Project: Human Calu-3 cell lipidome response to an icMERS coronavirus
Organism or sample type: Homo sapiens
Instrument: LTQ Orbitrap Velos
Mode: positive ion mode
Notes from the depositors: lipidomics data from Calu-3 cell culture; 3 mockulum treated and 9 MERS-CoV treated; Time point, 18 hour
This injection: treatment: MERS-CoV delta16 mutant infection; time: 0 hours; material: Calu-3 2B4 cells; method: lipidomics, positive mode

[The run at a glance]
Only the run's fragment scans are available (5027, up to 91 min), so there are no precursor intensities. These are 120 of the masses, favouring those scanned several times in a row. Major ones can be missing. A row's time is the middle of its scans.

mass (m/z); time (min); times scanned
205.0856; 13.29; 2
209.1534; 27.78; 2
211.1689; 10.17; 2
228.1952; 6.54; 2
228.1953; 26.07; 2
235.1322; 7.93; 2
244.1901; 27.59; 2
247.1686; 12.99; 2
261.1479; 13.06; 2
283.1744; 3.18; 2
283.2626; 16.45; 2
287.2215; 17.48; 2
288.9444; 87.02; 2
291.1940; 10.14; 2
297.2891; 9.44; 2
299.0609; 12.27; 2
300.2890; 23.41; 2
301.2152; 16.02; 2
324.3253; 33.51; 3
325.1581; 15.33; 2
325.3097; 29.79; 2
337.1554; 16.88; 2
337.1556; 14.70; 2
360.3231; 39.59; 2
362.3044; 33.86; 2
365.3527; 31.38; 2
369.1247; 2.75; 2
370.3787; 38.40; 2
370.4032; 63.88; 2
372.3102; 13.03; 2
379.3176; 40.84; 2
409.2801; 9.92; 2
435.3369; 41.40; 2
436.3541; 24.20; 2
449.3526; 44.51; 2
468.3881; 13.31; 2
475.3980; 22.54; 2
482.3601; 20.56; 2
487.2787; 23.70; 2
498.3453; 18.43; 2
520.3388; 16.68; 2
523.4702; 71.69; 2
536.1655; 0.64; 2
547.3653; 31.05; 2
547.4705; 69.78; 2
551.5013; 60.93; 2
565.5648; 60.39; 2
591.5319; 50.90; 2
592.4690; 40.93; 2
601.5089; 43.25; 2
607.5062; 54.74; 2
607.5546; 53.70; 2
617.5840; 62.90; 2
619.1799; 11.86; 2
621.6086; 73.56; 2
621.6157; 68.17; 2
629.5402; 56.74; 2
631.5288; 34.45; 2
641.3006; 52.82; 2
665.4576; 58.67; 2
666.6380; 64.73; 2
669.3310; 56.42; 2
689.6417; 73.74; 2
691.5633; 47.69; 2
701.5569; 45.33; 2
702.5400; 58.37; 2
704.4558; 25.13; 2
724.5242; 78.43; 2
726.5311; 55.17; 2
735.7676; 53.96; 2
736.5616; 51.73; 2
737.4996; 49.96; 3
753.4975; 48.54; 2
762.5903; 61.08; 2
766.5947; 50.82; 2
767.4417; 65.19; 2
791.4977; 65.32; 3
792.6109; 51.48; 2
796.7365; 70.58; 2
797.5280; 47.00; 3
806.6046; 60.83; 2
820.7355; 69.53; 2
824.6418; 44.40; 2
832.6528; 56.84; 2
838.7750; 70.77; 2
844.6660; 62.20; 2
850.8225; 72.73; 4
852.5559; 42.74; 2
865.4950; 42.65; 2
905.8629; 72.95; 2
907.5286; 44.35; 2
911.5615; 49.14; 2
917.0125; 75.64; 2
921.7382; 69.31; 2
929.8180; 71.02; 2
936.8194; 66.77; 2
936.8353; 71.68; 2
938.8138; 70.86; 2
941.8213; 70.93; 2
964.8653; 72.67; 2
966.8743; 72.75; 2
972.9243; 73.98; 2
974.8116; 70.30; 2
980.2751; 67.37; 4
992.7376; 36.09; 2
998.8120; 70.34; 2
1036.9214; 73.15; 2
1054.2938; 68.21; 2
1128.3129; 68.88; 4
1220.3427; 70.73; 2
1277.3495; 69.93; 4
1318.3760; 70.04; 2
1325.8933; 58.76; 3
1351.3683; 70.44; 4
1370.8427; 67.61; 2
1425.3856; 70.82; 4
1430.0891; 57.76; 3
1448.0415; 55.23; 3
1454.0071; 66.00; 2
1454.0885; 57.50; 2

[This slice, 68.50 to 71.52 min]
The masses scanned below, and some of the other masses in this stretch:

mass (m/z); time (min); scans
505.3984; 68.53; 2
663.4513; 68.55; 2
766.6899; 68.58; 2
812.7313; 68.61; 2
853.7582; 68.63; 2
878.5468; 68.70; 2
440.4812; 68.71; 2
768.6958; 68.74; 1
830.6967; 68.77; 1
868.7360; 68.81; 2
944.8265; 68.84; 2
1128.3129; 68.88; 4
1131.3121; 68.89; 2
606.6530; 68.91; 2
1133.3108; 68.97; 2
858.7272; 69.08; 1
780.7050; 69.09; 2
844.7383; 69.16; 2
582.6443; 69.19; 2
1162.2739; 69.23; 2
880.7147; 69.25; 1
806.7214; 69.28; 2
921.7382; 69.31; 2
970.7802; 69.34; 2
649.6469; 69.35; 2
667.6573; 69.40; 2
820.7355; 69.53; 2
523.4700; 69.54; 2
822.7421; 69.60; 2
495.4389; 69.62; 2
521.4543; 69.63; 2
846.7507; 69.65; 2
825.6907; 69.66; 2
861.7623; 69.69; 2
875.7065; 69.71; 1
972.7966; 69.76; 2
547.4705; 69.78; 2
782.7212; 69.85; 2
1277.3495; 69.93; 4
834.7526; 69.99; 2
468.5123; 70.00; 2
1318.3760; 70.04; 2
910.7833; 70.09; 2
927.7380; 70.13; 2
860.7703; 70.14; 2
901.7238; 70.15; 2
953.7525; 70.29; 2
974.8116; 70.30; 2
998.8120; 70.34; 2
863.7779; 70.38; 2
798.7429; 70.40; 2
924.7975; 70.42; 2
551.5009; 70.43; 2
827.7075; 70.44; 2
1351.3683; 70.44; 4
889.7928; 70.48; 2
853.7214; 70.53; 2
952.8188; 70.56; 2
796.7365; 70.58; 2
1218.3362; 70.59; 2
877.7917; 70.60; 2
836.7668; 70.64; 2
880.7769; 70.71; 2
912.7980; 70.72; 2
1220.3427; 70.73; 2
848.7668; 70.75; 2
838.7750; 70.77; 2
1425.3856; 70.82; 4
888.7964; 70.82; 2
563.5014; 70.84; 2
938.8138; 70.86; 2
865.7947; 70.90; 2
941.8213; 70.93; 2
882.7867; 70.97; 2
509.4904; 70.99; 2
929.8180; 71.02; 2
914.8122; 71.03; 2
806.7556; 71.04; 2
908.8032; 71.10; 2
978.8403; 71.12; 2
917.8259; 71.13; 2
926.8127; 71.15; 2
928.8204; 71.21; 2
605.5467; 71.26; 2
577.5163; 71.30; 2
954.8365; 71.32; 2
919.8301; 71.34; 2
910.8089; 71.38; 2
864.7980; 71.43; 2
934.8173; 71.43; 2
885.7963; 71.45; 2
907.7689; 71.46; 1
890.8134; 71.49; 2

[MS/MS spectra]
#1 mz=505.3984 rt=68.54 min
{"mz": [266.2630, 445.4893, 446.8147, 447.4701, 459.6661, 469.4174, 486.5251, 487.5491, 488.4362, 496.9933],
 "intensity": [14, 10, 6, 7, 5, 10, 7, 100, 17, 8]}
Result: Ion formula probably C30H53N2O4+. A better scan would help confirm this.

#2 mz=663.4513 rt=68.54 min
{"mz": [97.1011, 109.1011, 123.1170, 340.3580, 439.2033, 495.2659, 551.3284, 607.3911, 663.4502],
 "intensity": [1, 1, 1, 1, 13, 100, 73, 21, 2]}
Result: [M+H]+ of C42H63O4P; probably Tris(2,4-di-tert-butylphenyl)phosphate, CC(C)(C)c1ccc(OP(=O)(Oc2ccc(C(C)(C)C)cc2C(C)(C)C)Oc2ccc(C(C)(C)C)cc2C(C)(C)C)c(C(C)(C)C)c1 or a near isomer. Likely class: Organic phosphoric acids and derivatives.
Possible structures for C42H63O4P [M+H]+ (probability):
Tris(2,4-di-tert-butylphenyl)phosphate, CC(C)(C)c1ccc(OP(=O)(Oc2ccc(C(C)(C)C)cc2C(C)(C)C)Oc2ccc(C(C)(C)C)cc2C(C)(C)C)c(C(C)(C)C)c1, p=0.40
tris(3,5-ditert-butylphenyl) phosphate, CC(C)(C)c1cc(OP(=O)(Oc2cc(C(C)(C)C)cc(C(C)(C)C)c2)Oc2cc(C(C)(C)C)cc(C(C)(C)C)c2)cc(C(C)(C)C)c1, p=0.04
not listed, p=0.56
Peak assignments:
663.4502 C42H64O4P+ (precursor)
607.3911 C38H56O4P+
551.3284 C34H48O4P+
495.2659 C30H40O4P+
439.2033 C26H32O4P+

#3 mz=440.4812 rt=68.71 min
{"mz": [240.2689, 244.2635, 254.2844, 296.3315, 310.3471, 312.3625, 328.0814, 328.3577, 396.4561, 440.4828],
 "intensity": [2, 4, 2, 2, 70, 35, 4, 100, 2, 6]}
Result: Composition C29H62NO+; not identified further.
Peak assignments:
440.4828 C29H62NO+ (precursor)
328.3577 C21H46NO+
312.3625 C21H46N+
310.3471 C21H44N+

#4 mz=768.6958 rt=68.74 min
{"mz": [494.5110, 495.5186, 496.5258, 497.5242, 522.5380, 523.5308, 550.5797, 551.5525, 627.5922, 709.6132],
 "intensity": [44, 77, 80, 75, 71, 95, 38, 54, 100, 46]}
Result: Ion formula probably C47H92NO6+. The selected precursor is its M+2 isotope peak.

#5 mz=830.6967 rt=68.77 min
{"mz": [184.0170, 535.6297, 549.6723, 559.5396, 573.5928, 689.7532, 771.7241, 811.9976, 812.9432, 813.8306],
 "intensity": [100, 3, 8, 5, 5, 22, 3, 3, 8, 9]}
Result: Ion formula probably C48H97NO7P+. A better scan would help confirm this.

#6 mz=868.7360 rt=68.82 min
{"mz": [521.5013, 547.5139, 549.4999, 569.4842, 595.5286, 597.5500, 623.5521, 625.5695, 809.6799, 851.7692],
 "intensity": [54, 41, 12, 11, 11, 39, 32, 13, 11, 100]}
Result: Ion formula probably C55H98NO6+.

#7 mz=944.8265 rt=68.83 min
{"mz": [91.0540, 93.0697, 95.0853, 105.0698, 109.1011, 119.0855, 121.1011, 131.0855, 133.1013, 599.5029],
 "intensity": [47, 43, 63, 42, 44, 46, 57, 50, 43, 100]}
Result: By mass alone: 133.1013 C10H13+, 131.0855 C10H11+, 121.1011 C9H13+, 119.0855 C9H11+, 109.1011 C8H13+, 105.0698 C8H9+, 95.0853 C7H11+, 93.0697 C7H9+, 91.0540 C7H7+. Commonly read as 91.0540 (benzyl or tropylium), though other structures fit.

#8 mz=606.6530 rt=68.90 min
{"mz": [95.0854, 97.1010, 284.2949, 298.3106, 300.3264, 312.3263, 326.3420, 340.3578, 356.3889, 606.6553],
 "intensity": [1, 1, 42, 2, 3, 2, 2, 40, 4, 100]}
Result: Ion formula probably C41H84NO+.
Possible structures for C41H83NO [M+H]+ (probability):
CCCCCCCCCCCCCCCCCCCCCC(=O)NCCCCCCCCCCCCCCCCCCC (in silico), p=0.07
CCCCCCCCCCCCCCCCCCCCCCCNC(=O)CCCCCCCCCCCCCCCCC (in silico), p=0.05
not listed, p=0.88
Peak assignments:
606.6553 C41H84NO+ (precursor)
356.3889 C23H50NO+
340.3578 C22H46NO+
326.3420 C21H44NO+
312.3263 C20H42NO+
300.3264 C19H42NO+
298.3106 C19H40NO+
284.2949 C18H38NO+

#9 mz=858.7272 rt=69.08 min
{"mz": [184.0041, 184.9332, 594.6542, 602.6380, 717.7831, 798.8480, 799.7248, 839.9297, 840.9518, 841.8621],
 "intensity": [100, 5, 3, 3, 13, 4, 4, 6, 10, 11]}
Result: Ion formula probably C50H101NO7P+. This ion alone may not settle the call.

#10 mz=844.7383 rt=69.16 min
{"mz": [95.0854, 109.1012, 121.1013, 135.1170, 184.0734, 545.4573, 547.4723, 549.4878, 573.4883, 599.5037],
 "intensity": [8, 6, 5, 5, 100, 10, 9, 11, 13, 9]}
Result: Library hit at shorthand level: TG 50:4 | C53H94O6 | [M+NH4]+. Only the total of carbons and double bonds is known.
Peak assignments:
599.5037 C39H67O4+
573.4883 C37H65O4+
549.4878 C35H65O4+
547.4723 C35H63O4+
545.4573 C35H61O4+
135.1170 C10H15+
121.1013 C9H13+
109.1012 C8H13+
95.0854 C7H11+

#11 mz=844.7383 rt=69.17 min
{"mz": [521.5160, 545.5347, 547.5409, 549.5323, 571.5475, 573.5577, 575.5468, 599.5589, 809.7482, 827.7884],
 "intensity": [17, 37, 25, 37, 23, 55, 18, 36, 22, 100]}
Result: Ion formula probably C53H98NO6+.

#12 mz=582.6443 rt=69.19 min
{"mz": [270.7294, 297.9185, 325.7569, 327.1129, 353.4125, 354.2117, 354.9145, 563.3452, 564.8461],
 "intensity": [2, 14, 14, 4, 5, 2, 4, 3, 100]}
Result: Reads as inorganic or metal-containing ion.

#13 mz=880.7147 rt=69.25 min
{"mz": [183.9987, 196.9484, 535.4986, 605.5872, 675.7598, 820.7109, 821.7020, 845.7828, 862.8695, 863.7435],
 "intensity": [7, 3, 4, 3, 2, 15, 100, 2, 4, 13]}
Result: Ion formula probably C52H99NO7P+.
Peak assignments:
821.7020 C50H96NO5P+•
820.7109 C51H97O5P+•

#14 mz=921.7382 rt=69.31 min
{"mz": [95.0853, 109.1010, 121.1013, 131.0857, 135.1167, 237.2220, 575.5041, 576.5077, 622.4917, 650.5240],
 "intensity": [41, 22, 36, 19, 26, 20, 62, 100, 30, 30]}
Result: By mass alone: 135.1167 C10H15+, 131.0857 C10H11+, 121.1013 C9H13+, 109.1010 C8H13+, 95.0853 C7H11+.

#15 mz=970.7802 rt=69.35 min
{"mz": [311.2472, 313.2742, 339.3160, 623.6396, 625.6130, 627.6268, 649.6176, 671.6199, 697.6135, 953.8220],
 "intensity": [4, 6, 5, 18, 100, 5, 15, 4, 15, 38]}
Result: Ion C63H104NO6+, likely [M+NH4]+ of C63H100O6; structure open. A better scan would help confirm this.
Peak assignments:
697.6135 C46H81O4+
671.6199 C41H83O6+
649.6176 C45H79NO+•
627.6268 C40H83O4+
625.6130 C40H81O4+
623.6396 C44H81N+•
313.2742 C19H37O3+

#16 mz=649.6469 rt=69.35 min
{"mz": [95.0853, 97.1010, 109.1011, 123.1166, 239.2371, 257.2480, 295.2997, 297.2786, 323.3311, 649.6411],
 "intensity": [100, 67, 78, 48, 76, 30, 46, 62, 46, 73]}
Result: Tentative formulas, best first: C43H85O3+ 0.88. The first would be C43H84O3 as [M+H]+. Assuming C43H85O3+: peaks explained: 323.3311 C22H43O+, 297.2786 C19H37O2+, 295.2997 C20H39O+, 257.2480 C16H33O2+, 239.2371 C16H31O+, 123.1166 C9H15+, 109.1011 C8H13+, 97.1010 C7H13+, 95.0853 C7H11+.

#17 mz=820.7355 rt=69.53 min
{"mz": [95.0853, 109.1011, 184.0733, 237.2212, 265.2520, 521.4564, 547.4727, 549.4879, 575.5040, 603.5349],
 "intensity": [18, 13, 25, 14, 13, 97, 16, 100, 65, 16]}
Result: Level 3: TG 48:2 | C51H94O6 | [M+NH4]+. Only the total of carbons and double bonds is known.
Peak assignments:
603.5349 C39H71O4+
575.5040 C37H67O4+
549.4879 C35H65O4+
547.4727 C35H63O4+
521.4564 C33H61O4+
265.2520 C18H33O+
237.2212 C16H29O+
109.1011 C8H13+
95.0853 C7H11+

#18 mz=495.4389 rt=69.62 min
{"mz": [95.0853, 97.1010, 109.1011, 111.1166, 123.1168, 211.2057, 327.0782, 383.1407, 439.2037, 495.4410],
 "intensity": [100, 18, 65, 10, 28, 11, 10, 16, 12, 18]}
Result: Composition C31H59O4+; not identified further.
Peak assignments:
495.4410 C31H59O4+ (precursor)
211.2057 C14H27O+
123.1168 C9H15+
111.1166 C8H15+
109.1011 C8H13+
97.1010 C7H13+
95.0853 C7H11+

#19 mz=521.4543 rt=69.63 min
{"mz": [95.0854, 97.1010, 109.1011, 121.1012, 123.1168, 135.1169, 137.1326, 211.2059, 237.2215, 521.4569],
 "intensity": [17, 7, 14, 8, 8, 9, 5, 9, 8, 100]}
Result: Composition C33H61O4+; not identified further.
Peak assignments:
521.4569 C33H61O4+ (precursor)
237.2215 C16H29O+
211.2059 C14H27O+
137.1326 C10H17+
135.1169 C10H15+
123.1168 C9H15+
121.1012 C9H13+
109.1011 C8H13+
97.1010 C7H13+
95.0854 C7H11+

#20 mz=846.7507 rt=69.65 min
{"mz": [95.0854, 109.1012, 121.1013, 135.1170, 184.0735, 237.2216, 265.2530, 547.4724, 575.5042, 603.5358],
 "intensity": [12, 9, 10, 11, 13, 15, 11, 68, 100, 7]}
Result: [M+NH4]+ of TG 50:3, C53H96O6 (rule-based lipid annotation). Sum composition; the individual chains are not resolved.
Peak assignments:
603.5358 C39H71O4+
575.5042 C37H67O4+
547.4724 C35H63O4+
265.2530 C18H33O+
237.2216 C16H29O+
135.1170 C10H15+
121.1013 C9H13+
109.1012 C8H13+
95.0854 C7H11+

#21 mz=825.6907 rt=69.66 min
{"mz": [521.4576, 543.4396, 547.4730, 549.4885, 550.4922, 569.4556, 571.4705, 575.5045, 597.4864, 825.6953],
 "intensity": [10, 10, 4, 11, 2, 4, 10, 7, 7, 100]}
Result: Ion C51H94NaO6+, likely [M+Na]+ of C51H94O6; structure open.
Peak assignments:
825.6953 C51H94NaO6+ (precursor)
597.4864 C37H66NaO4+
575.5045 C37H67O4+
569.4556 C35H62NaO4+
549.4885 C35H65O4+
547.4730 C35H63O4+
521.4576 C33H61O4+

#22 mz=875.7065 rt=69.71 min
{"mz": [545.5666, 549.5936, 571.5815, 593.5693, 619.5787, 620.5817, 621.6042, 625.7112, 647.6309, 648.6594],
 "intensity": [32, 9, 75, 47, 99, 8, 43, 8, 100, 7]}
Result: Ion C55H96NaO6+, likely [M+Na]+ of C55H96O6; structure open. A better scan would help confirm this.
Peak assignments:
545.5666 C38H73O+

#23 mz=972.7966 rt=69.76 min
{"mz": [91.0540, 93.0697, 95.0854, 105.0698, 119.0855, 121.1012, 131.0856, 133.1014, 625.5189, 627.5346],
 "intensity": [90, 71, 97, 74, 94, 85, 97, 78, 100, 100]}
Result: Lipid: TG 60:10 (C63H102O6, [M+NH4]+). Sum composition; the individual chains are not resolved.
Peak assignments:
627.5346 C41H71O4+
625.5189 C41H69O4+
133.1014 C10H13+
131.0856 C10H11+
121.1012 C9H13+
119.0855 C9H11+
105.0698 C8H9+
95.0854 C7H11+
93.0697 C7H9+
91.0540 C7H7+

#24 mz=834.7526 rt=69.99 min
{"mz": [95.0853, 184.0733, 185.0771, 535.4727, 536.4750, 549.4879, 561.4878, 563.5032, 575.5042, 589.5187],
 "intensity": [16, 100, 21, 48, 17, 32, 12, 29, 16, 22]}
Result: Lipid: TG 49:2 (C52H96O6, [M+NH4]+).
Peak assignments:
589.5187 C38H69O4+
575.5042 C37H67O4+
563.5032 C36H67O4+
561.4878 C36H65O4+
549.4879 C35H65O4+
535.4727 C34H63O4+
95.0853 C7H11+

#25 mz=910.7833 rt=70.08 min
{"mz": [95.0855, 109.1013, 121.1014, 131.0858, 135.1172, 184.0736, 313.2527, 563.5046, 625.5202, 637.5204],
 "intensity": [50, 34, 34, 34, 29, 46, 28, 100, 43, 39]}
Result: Level 3: TG 55:6 | C58H100O6 | [M+NH4]+. Only the total of carbons and double bonds is known.
Peak assignments:
637.5204 C42H69O4+
625.5202 C41H69O4+
563.5046 C36H67O4+
313.2527 C22H33O+
135.1172 C10H15+
131.0858 C10H11+
121.1014 C9H13+
109.1013 C8H13+
95.0855 C7H11+

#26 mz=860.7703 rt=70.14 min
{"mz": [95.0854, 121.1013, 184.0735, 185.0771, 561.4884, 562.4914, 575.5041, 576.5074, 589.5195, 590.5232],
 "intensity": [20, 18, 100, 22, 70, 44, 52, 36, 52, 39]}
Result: [M+NH4]+ of TG 51:3, C54H98O6 (rule-based lipid annotation).
Peak assignments:
589.5195 C38H69O4+
575.5041 C37H67O4+
561.4884 C36H65O4+
121.1013 C9H13+
95.0854 C7H11+

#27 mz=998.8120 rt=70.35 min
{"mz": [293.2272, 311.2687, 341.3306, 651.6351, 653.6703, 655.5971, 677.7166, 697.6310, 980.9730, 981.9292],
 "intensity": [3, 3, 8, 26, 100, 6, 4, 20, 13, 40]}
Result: Ion formula probably C65H108NO6+.

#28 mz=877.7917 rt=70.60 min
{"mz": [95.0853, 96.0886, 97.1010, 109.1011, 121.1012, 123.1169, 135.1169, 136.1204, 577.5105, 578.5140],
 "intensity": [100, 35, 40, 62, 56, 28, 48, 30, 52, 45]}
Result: Ion formula probably C54H105N2O6+. This ion alone may not settle the call.
Peak assignments:
578.5140 C36H68NO4+
135.1169 C10H15+
123.1169 C9H15+
121.1012 C9H13+
109.1011 C8H13+
97.1010 C7H13+
95.0853 C7H11+

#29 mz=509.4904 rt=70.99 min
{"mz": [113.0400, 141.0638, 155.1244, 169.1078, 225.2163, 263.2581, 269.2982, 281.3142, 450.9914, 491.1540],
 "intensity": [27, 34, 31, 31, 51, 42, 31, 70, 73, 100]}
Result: By mass alone: 169.1078 C7H13N4O+.

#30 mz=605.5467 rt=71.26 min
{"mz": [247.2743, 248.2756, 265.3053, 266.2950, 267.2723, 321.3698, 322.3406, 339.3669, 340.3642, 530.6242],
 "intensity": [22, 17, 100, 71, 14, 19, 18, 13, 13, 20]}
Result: Composition C39H73O4+; not identified further. A better scan would help confirm this.

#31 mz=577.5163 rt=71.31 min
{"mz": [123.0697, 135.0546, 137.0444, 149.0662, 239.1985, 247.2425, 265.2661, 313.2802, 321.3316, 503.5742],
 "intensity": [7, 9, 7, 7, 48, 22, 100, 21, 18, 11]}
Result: Composition C37H69O4+; not identified further. A better scan would help confirm this. Some main peaks are unassigned, so the spectrum may be mixed.

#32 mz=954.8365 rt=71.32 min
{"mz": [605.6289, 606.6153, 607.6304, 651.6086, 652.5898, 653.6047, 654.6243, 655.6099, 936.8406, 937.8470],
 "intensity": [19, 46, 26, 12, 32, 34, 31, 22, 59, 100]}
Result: Ion formula probably C61H110NO6+. The selected precursor is its M+2 isotope peak.

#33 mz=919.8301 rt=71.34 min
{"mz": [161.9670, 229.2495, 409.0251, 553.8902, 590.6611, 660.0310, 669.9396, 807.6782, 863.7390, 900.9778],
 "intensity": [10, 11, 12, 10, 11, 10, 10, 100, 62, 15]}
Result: Ion formula probably C57H109N2O6+. The selected precursor is its M+2 isotope peak.

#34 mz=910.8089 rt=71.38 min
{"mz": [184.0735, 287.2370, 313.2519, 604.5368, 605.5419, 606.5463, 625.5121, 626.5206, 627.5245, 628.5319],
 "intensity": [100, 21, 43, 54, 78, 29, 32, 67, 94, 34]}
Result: Unassigned.

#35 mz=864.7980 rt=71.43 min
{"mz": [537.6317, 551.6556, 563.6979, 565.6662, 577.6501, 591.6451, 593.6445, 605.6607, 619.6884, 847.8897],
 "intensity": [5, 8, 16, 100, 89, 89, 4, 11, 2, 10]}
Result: Ion formula probably C54H106NO6+. A better scan would help confirm this.
Peak assignments:
605.6607 C42H85O+
591.6451 C41H83O+

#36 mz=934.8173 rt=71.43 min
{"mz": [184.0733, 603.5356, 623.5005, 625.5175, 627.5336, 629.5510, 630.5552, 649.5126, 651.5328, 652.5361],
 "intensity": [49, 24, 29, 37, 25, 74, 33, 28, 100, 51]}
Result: Not annotated.

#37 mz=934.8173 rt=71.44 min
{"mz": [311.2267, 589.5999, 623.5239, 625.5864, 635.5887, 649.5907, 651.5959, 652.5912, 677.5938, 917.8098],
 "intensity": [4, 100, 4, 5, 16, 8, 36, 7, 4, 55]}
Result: Ion formula probably C61H108NO5+. A better scan would help confirm this.

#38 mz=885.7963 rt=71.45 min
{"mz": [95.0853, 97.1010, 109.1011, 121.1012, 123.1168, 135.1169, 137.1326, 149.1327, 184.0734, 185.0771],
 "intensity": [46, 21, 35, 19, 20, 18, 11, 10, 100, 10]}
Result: By mass alone: 149.1327 C11H17+, 137.1326 C10H17+, 135.1169 C10H15+, 123.1168 C9H15+, 121.1012 C9H13+, 109.1011 C8H13+, 97.1010 C7H13+, 95.0853 C7H11+.

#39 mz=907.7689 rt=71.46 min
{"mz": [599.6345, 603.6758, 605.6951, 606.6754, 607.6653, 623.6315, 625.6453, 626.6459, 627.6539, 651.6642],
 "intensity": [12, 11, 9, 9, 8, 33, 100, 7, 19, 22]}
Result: Composition C57H104NaO6+; not identified further. A better scan would help confirm this.

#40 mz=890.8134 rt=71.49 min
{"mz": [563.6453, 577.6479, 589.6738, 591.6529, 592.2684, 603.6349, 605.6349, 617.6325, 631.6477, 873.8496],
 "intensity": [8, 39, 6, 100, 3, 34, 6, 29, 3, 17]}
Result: Composition C56H108NO6+; not identified further. A better scan would help confirm this.

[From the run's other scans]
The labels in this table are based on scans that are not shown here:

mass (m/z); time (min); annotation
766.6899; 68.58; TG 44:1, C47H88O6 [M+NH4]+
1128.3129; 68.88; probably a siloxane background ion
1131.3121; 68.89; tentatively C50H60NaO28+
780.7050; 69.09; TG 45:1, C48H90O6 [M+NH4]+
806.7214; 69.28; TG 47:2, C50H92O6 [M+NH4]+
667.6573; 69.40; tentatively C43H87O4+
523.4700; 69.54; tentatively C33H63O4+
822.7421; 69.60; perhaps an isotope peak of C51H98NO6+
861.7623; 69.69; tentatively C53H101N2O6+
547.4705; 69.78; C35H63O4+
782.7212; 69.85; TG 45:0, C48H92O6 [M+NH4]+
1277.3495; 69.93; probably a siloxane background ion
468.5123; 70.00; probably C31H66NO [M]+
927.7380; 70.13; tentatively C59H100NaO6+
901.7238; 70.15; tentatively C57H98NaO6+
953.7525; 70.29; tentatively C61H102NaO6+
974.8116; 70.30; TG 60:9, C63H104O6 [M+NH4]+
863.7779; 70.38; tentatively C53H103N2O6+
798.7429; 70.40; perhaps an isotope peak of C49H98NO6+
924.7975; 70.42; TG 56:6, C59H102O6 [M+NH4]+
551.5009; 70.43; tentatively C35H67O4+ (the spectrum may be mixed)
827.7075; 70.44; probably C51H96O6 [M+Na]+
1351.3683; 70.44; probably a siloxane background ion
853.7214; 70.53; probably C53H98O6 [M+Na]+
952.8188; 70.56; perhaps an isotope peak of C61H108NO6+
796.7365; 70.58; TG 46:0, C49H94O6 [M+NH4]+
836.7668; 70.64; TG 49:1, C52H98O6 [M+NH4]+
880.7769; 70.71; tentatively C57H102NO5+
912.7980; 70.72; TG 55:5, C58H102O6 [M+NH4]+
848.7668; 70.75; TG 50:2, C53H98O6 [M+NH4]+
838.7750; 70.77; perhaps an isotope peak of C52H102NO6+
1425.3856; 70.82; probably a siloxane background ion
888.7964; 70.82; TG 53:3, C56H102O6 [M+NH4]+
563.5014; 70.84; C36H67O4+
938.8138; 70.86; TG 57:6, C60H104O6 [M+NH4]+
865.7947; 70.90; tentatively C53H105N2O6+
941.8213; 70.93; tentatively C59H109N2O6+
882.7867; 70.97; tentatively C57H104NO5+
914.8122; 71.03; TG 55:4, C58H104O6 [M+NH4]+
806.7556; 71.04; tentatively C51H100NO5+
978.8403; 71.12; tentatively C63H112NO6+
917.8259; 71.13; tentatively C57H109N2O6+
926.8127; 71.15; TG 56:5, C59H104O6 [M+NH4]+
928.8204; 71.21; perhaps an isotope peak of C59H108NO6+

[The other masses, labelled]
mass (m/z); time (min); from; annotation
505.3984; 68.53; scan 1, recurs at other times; tentatively C30H53N2O4+ (perhaps background, or a peak's tail)
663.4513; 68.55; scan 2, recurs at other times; likely Tris(2,4-di-tert-butylphenyl)phosphate or an isomer, C42H63O4P [M+H]+, usually a lab contaminant (perhaps background, or a peak's tail)
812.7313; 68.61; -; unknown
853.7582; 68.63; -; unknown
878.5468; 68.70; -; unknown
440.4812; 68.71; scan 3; C29H62NO+
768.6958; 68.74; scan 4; perhaps an isotope peak of C47H92NO6+
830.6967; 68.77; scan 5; tentatively C48H97NO7P+
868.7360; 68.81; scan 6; tentatively C55H98NO6+
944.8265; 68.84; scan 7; unknown
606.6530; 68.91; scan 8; tentatively C41H84NO+
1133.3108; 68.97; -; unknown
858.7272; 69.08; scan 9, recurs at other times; tentatively C50H101NO7P+ (perhaps background, or a peak's tail)
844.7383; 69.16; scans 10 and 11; putatively TG 50:4, C53H94O6 [M+NH4]+
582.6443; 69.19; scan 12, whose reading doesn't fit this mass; unknown
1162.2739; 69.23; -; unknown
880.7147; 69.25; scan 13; tentatively C52H99NO7P+
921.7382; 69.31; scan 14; unknown
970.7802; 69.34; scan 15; probably C63H100O6 [M+NH4]+
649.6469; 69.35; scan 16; unknown
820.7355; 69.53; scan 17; TG 48:2, C51H94O6 [M+NH4]+
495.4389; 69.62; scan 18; C31H59O4+
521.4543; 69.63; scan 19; C33H61O4+
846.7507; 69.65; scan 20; TG 50:3, C53H96O6 [M+NH4]+
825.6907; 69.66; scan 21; probably C51H94O6 [M+Na]+
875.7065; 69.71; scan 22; probably C55H96O6 [M+Na]+
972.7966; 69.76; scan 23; TG 60:10, C63H102O6 [M+NH4]+
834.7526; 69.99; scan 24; TG 49:2, C52H96O6 [M+NH4]+
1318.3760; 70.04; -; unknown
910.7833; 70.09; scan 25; TG 55:6, C58H100O6 [M+NH4]+
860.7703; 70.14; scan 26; TG 51:3, C54H98O6 [M+NH4]+
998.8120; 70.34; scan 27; tentatively C65H108NO6+
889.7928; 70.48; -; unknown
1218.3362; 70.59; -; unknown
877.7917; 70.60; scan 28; tentatively C54H105N2O6+
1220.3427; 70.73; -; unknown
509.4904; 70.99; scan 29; unknown
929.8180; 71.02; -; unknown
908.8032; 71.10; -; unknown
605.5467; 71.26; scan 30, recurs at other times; probably C39H73O4+ (perhaps background, or a peak's tail)
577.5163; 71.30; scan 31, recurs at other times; probably C37H69O4+ (the spectrum may be mixed) (perhaps background, or a peak's tail)
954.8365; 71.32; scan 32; perhaps an isotope peak of C61H110NO6+
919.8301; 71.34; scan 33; perhaps an isotope peak of C57H109N2O6+
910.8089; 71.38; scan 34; unknown
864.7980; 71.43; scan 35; tentatively C54H106NO6+
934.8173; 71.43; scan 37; tentatively C61H108NO5+
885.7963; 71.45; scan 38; unknown
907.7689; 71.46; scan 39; probably C57H104NaO6+
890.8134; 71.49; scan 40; probably C56H108NO6+